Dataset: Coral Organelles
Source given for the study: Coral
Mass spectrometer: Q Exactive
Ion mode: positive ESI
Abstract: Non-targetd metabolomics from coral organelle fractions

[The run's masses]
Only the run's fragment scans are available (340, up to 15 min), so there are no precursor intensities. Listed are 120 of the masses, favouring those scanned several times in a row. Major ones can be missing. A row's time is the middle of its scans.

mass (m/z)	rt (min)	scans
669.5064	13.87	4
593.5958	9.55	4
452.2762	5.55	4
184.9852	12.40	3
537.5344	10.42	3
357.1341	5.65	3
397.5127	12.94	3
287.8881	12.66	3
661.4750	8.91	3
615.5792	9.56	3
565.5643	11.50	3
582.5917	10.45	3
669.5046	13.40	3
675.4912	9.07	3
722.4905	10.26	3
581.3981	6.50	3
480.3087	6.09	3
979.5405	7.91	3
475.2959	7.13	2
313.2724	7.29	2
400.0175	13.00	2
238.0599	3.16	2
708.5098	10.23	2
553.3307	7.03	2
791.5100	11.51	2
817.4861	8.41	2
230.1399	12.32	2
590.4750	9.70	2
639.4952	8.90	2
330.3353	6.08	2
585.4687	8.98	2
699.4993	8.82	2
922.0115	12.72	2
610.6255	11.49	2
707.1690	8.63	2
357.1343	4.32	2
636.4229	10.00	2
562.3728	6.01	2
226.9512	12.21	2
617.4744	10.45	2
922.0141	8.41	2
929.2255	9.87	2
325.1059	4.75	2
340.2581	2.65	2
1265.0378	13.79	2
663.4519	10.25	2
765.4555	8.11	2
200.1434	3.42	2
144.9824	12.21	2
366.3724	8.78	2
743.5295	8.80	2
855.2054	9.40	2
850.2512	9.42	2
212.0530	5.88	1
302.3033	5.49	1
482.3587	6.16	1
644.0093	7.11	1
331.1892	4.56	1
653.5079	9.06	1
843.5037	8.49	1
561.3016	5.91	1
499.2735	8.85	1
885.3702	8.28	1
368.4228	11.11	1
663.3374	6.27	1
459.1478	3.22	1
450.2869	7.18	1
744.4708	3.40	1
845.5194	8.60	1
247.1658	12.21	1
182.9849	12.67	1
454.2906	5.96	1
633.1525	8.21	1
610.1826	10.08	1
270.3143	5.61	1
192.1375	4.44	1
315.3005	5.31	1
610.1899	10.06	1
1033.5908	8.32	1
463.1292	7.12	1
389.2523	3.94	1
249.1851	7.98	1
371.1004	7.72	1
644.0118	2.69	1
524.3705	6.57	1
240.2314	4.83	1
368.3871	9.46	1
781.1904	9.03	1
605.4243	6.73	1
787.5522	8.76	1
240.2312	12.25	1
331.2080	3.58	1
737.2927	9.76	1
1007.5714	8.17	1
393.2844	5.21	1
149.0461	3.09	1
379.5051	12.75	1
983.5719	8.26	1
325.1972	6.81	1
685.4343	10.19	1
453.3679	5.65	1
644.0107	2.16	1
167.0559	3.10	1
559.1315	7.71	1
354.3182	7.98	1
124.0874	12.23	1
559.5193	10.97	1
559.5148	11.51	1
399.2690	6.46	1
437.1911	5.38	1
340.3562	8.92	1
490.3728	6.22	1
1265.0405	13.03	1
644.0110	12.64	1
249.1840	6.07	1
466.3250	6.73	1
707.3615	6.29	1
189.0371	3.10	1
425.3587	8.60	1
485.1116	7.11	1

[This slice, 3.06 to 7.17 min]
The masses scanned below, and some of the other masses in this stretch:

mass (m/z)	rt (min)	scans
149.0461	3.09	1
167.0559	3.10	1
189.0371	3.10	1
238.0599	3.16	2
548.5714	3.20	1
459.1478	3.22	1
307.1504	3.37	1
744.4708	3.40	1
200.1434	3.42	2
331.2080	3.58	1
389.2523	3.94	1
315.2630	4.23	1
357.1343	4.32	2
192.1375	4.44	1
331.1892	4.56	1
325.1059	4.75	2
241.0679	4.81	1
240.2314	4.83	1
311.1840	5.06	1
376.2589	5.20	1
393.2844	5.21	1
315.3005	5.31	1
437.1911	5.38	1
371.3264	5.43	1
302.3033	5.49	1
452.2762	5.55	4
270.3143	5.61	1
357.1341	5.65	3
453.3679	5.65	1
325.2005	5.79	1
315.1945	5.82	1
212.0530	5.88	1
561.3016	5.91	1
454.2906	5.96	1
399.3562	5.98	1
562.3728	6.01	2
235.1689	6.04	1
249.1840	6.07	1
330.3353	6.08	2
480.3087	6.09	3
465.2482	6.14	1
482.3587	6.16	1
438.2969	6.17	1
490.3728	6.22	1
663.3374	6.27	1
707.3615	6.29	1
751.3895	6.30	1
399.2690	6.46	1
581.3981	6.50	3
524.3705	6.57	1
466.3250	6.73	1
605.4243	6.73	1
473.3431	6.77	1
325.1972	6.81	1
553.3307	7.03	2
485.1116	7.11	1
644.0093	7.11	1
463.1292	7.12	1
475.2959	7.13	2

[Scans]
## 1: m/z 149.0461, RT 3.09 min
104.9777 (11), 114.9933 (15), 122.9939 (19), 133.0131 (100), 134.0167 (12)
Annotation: Tentative composition C6H13S2+. This scan alone may not settle the call.

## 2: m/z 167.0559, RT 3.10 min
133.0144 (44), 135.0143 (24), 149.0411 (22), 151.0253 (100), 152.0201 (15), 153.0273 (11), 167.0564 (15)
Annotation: Tentative composition C5H11O6+. This scan alone may not settle the call. Some main peaks are unassigned, so the spectrum may be mixed.

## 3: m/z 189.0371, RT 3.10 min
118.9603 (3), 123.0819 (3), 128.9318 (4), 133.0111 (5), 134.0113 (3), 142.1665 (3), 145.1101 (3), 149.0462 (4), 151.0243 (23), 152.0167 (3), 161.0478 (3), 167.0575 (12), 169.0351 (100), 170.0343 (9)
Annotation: Tentative composition C5H10NaO6+. Another ion of the same compound would help confirm this. Some main peaks are unassigned, so the spectrum may be mixed.

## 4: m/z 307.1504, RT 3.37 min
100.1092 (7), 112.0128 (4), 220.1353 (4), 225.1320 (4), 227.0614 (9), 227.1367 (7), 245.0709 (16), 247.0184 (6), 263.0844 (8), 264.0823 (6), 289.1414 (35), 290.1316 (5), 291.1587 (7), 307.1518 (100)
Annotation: Tentative composition C15H24NaO5+. This scan alone may not settle the call.

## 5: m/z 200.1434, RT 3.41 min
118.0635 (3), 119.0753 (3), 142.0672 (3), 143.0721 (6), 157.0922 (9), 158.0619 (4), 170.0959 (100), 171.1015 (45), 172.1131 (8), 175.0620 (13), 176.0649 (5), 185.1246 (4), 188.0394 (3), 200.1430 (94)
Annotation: Tentative composition C14H18N+. This spectrum alone may not be enough to confirm it.
Annotated peaks:
170.0959 C12H12N+ (C2H6 lost)
172.1131 C12H14N+ (C2H4 lost)
200.1430 precursor

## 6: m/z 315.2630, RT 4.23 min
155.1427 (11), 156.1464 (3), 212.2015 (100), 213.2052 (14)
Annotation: [M+H]+ of C17H34N2O3; best candidate, uncertain: 2-[3-(decanoylamino)propyl-dimethylazaniumyl]acetate, CCCCCCCCCC(=O)NCCC[N+](C)(C)CC(=O)[O-].
Structure candidates for C17H34N2O3 [M+H]+, most likely first:
2-[3-(decanoylamino)propyl-dimethylazaniumyl]acetate, CCCCCCCCCC(=O)NCCC[N+](C)(C)CC(=O)[O-] (54%)
none of these (46%)
Annotated peaks:
155.1427 C10H19O+ (C7H16N2O2 lost)
212.2015 C13H26NO+ (C4H9NO2 lost)

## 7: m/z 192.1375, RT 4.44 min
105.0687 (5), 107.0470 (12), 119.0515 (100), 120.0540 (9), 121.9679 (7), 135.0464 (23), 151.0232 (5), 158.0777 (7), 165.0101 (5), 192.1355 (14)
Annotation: Tentative composition C12H18NO+. This scan alone may not settle the call. Some main peaks are unassigned, so the spectrum may be mixed.

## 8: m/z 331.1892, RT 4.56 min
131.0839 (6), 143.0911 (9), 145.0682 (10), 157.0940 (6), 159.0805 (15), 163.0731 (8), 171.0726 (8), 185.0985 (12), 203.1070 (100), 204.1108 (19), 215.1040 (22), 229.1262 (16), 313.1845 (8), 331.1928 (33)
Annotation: Likely formula C20H26O4 ([M+H]+, ion C20H27O4+). This scan alone may not settle the call.
Annotated peaks:
159.0805 C11H11O+ (C9H16O3 lost)
203.1070 C13H15O2+ (C7H12O2 lost)
331.1928 precursor

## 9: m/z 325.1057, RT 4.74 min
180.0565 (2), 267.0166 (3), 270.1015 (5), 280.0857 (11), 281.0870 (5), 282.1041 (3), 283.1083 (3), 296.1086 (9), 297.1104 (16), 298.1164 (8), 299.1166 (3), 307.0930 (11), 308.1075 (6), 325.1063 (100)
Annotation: Tentative composition C19H17O5+. This scan alone may not settle the call.

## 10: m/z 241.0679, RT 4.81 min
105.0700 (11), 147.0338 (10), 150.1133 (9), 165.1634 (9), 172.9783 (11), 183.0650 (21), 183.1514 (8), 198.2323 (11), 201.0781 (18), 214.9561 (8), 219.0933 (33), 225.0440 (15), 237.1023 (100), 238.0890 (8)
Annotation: No confident formula. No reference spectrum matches.

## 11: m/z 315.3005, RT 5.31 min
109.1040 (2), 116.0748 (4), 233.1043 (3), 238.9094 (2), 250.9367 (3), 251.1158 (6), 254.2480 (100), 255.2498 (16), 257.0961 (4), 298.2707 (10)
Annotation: Formula candidates: C18H39N2O2+ 0.19. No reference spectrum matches.

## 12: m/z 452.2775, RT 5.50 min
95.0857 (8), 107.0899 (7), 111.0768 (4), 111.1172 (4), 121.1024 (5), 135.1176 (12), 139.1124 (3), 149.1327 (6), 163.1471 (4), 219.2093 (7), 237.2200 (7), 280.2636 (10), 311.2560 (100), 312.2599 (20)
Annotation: The ion is C21H43NO7P+. This scan alone may not settle the call.

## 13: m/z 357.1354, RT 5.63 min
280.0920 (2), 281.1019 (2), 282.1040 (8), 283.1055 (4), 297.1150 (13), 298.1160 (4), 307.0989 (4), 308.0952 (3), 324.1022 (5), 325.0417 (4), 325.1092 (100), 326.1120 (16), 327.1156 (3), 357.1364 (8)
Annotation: Precursor loses CH4O to 325.1092, C2H4O2 to 297.1150. No confident formula. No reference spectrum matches.

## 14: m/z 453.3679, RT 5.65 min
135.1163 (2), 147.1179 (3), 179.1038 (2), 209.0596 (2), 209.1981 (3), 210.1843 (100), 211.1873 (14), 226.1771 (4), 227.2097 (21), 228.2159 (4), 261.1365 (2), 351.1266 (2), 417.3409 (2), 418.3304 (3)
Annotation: Tentative composition C26H49N2O4+. This scan alone may not settle the call.

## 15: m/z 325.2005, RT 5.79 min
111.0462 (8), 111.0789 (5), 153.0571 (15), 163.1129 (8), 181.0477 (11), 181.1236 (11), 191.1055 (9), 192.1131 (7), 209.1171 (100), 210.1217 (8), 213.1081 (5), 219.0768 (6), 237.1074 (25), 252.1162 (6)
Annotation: Likely formula C18H28O5 ([M+H]+, ion C18H29O5+). This scan alone may not settle the call.
Annotated peaks:
209.1171 C12H17O3+ (C6H12O2 lost)

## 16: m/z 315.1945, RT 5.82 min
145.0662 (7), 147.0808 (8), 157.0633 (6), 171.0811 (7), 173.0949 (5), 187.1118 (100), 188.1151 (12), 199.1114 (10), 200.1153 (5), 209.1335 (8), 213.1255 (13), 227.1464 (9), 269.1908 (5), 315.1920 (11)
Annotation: Tentative composition C20H27O3+. This scan alone may not settle the call.
Annotated peaks:
147.0808 C10H11O+ (C10H16O2 lost)
171.0811 C12H11O+ (C8H16O2 lost)
187.1118 C13H15O+ (C7H12O2 lost)
199.1114 C14H15O+ (C6H12O2 lost)
209.1335 C16H17+ (C4H10O3 lost)
269.1908 C19H25O+ (CH2O2 lost)
315.1920 precursor

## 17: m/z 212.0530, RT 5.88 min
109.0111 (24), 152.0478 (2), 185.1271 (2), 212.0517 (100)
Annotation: The ion is C13H10NS+.
Annotated peaks:
109.0111 C6H5S+ (C7H5N lost)
212.0517 precursor

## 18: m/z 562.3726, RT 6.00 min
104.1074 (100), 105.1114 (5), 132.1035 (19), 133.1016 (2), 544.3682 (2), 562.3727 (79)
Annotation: [M+H]+ of C32H51NO7; probably LDGCC 22:6, CCC=CCC=CCC=CCC=CCC=CCC=CCCC(=O)OCC(O)COC(OCC[N+](C)(C)C)C(=O)[O-] or a near isomer. This scan alone may not settle the call.
Annotated peaks:
104.1074 C5H14NO+
562.3727 precursor

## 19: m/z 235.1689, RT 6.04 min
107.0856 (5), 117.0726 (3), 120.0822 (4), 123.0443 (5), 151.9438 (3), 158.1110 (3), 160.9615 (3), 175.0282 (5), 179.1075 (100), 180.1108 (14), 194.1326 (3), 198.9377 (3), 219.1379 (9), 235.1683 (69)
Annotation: [M+H]+ of C15H22O2; best candidate, uncertain: 3,5-Ditert-butyl-4-hydroxybenzaldehyde, CC(C)(C)c1cc(C=O)cc(C(C)(C)C)c1O. This scan alone may not settle the call.
Structure candidates for C15H22O2 [M+H]+, most likely first:
3,5-Ditert-butyl-4-hydroxybenzaldehyde, CC(C)(C)c1cc(C=O)cc(C(C)(C)C)c1O (68%)
3,5-Di-tert-butylsalicylaldehyde, CC(C)(C)c1cc(C=O)c(O)c(C(C)(C)C)c1 (17%)
none of these (15%)
Annotated peaks:
107.0856 C8H11+ (C7H12O2 lost)
123.0443 C7H7O2+ (C8H16 lost)
179.1075 C11H15O2+ (C4H8 lost)
219.1379 C14H19O2+ (CH4 lost)
235.1683 precursor

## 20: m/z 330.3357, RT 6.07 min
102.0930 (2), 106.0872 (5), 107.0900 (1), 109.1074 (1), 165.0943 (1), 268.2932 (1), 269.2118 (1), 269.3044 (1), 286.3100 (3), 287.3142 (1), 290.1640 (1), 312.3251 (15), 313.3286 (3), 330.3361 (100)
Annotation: The ion is C20H44NO2+. Class: Fatty Acyls.
Annotated peaks:
286.3100 C18H40NO+ (C2H4O lost)
312.3251 C20H42NO+ (H2O lost)
330.3361 precursor

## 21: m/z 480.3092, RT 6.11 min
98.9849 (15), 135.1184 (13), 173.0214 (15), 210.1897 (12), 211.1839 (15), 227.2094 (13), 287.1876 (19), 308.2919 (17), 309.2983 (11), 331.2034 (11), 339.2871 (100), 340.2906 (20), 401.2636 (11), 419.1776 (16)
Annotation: The ion is C23H47NO7P+.

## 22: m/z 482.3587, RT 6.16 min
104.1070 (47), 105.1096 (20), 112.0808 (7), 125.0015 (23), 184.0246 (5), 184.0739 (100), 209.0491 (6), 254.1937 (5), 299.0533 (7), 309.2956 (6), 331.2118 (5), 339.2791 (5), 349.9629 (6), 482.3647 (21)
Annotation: Probably LPC O-16:0, C24H52NO6P, as [M+H]+. This scan alone may not settle the call.
Annotated peaks:
104.1070 C5H14NO+
184.0739 C5H15NO4P+
482.3647 precursor

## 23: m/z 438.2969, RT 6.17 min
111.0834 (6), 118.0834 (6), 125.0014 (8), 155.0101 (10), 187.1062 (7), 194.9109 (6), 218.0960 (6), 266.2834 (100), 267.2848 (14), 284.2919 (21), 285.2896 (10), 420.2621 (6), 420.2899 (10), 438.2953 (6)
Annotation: Tentative composition C21H45NO6P+. This scan alone may not settle the call.
Annotated peaks:
155.0101 C3H8O5P+
266.2834 C18H36N+ (C3H9O6P lost)
438.2953 precursor

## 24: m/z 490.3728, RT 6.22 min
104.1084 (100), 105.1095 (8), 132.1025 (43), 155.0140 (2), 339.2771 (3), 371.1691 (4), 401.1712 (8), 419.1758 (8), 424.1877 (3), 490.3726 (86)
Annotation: Tentative composition C26H52NO7+. This scan alone may not settle the call.

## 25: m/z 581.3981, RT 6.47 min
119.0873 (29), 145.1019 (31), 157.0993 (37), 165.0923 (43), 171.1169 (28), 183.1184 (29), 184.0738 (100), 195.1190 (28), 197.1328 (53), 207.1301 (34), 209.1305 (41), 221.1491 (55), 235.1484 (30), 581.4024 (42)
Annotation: Low-mass fragments fit 171.1169 C13H15+, 145.1019 C11H13+. No confident formula. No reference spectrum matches.

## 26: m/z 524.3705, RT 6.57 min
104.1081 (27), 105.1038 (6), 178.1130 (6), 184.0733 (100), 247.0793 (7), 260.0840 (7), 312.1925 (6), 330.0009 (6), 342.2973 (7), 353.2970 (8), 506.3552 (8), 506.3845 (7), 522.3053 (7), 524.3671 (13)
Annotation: LPC 18:0, C26H54NO7P, [M+H]+; lysophosphatidylcholine by its class-specific fragments. Branching and the place of the chain on the backbone are not determined.
Annotated peaks:
104.1081 C5H14NO+
184.0733 C5H15NO4P+
312.1925 C13H31NO5P+
524.3671 precursor

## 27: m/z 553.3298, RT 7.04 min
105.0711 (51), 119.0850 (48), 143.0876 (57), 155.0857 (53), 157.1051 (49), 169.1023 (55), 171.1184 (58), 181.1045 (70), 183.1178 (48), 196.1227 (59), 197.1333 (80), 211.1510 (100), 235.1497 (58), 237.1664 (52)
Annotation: Low-mass fragments fit 155.0857 C12H11+, 119.0850 C9H11+. No confident formula. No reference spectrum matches.

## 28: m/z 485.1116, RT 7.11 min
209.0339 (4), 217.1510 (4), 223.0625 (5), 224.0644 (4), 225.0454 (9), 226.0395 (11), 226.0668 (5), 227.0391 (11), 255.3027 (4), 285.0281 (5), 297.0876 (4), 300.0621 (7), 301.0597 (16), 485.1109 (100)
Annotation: The ion is C23H21F3N2NaO3S+. Another ion of the same compound would help confirm this.
Annotated peaks:
227.0391 C11H6F2N2Na+
485.1109 precursor

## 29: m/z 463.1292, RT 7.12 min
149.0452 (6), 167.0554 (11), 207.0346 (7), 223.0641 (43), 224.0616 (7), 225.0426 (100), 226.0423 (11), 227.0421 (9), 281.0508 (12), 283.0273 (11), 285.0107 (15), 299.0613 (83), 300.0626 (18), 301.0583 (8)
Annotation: No confident formula. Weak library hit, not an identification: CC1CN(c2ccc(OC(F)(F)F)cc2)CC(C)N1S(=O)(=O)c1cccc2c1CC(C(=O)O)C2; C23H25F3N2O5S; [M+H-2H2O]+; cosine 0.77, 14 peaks.

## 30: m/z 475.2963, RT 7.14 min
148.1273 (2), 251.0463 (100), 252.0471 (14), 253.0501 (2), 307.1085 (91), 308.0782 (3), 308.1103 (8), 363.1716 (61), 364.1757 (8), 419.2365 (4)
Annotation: Likely formula C28H43O4P ([M+H]+, ion C28H44O4P+). Class: Organic phosphoric acids and derivatives.
Annotated peaks:
251.0463 C12H12O4P+
307.1085 C16H20O4P+ (C12H24 lost)
363.1716 C20H28O4P+ (C8H16 lost)
419.2365 C24H36O4P+ (C4H8 lost)

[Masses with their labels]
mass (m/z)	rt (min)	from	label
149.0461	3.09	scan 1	tentatively C6H13S2+
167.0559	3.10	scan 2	tentatively C5H11O6+ (the spectrum may be mixed)
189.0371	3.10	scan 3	tentatively C5H10NaO6+ (the spectrum may be mixed)
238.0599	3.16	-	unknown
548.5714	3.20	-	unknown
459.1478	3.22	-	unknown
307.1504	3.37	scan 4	tentatively C15H24NaO5+
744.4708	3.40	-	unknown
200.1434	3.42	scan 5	tentatively C14H18N+
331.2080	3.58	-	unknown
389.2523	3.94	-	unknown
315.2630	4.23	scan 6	tentatively 2-[3-(decanoylamino)propyl-dimethylazaniumyl]acetate, C17H34N2O3 [M+H]+, usually a lab contaminant
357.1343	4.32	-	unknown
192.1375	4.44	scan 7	tentatively C12H18NO+ (the spectrum may be mixed)
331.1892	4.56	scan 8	probably C20H26O4 [M+H]+
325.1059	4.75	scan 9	tentatively C19H17O5+
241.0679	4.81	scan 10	unknown
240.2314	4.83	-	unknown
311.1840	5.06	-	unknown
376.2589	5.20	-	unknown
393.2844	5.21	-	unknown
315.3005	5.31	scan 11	unknown
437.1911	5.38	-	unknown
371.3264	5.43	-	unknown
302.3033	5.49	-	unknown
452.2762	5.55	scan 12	probably C21H43NO7P+
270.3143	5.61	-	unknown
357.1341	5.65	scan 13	unknown
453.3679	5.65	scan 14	tentatively C26H49N2O4+
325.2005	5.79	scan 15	probably C18H28O5 [M+H]+
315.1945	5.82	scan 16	tentatively C20H27O3+
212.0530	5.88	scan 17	C13H10NS+
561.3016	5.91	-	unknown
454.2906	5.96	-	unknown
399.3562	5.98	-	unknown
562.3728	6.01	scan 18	likely LDGCC 22:6 or an isomer, C32H51NO7 [M+H]+
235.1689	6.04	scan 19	tentatively 3,5-Ditert-butyl-4-hydroxybenzaldehyde, C15H22O2 [M+H]+, usually a lab contaminant
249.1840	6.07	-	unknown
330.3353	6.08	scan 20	C20H44NO2+
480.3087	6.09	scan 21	probably C23H47NO7P+
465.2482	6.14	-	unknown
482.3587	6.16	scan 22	likely LPC O-16:0, C24H52NO6P [M+H]+
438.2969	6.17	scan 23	tentatively C21H45NO6P+
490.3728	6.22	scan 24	tentatively C26H52NO7+
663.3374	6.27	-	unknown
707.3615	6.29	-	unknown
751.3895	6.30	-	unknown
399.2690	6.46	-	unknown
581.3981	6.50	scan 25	unknown
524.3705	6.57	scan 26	LPC 18:0, C26H54NO7P [M+H]+
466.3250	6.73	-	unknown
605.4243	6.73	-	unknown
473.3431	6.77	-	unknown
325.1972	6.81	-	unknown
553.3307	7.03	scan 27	unknown
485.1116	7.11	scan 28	probably C23H21F3N2NaO3S+
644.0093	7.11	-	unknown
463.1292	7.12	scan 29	unknown
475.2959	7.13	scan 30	probably C28H43O4P [M+H]+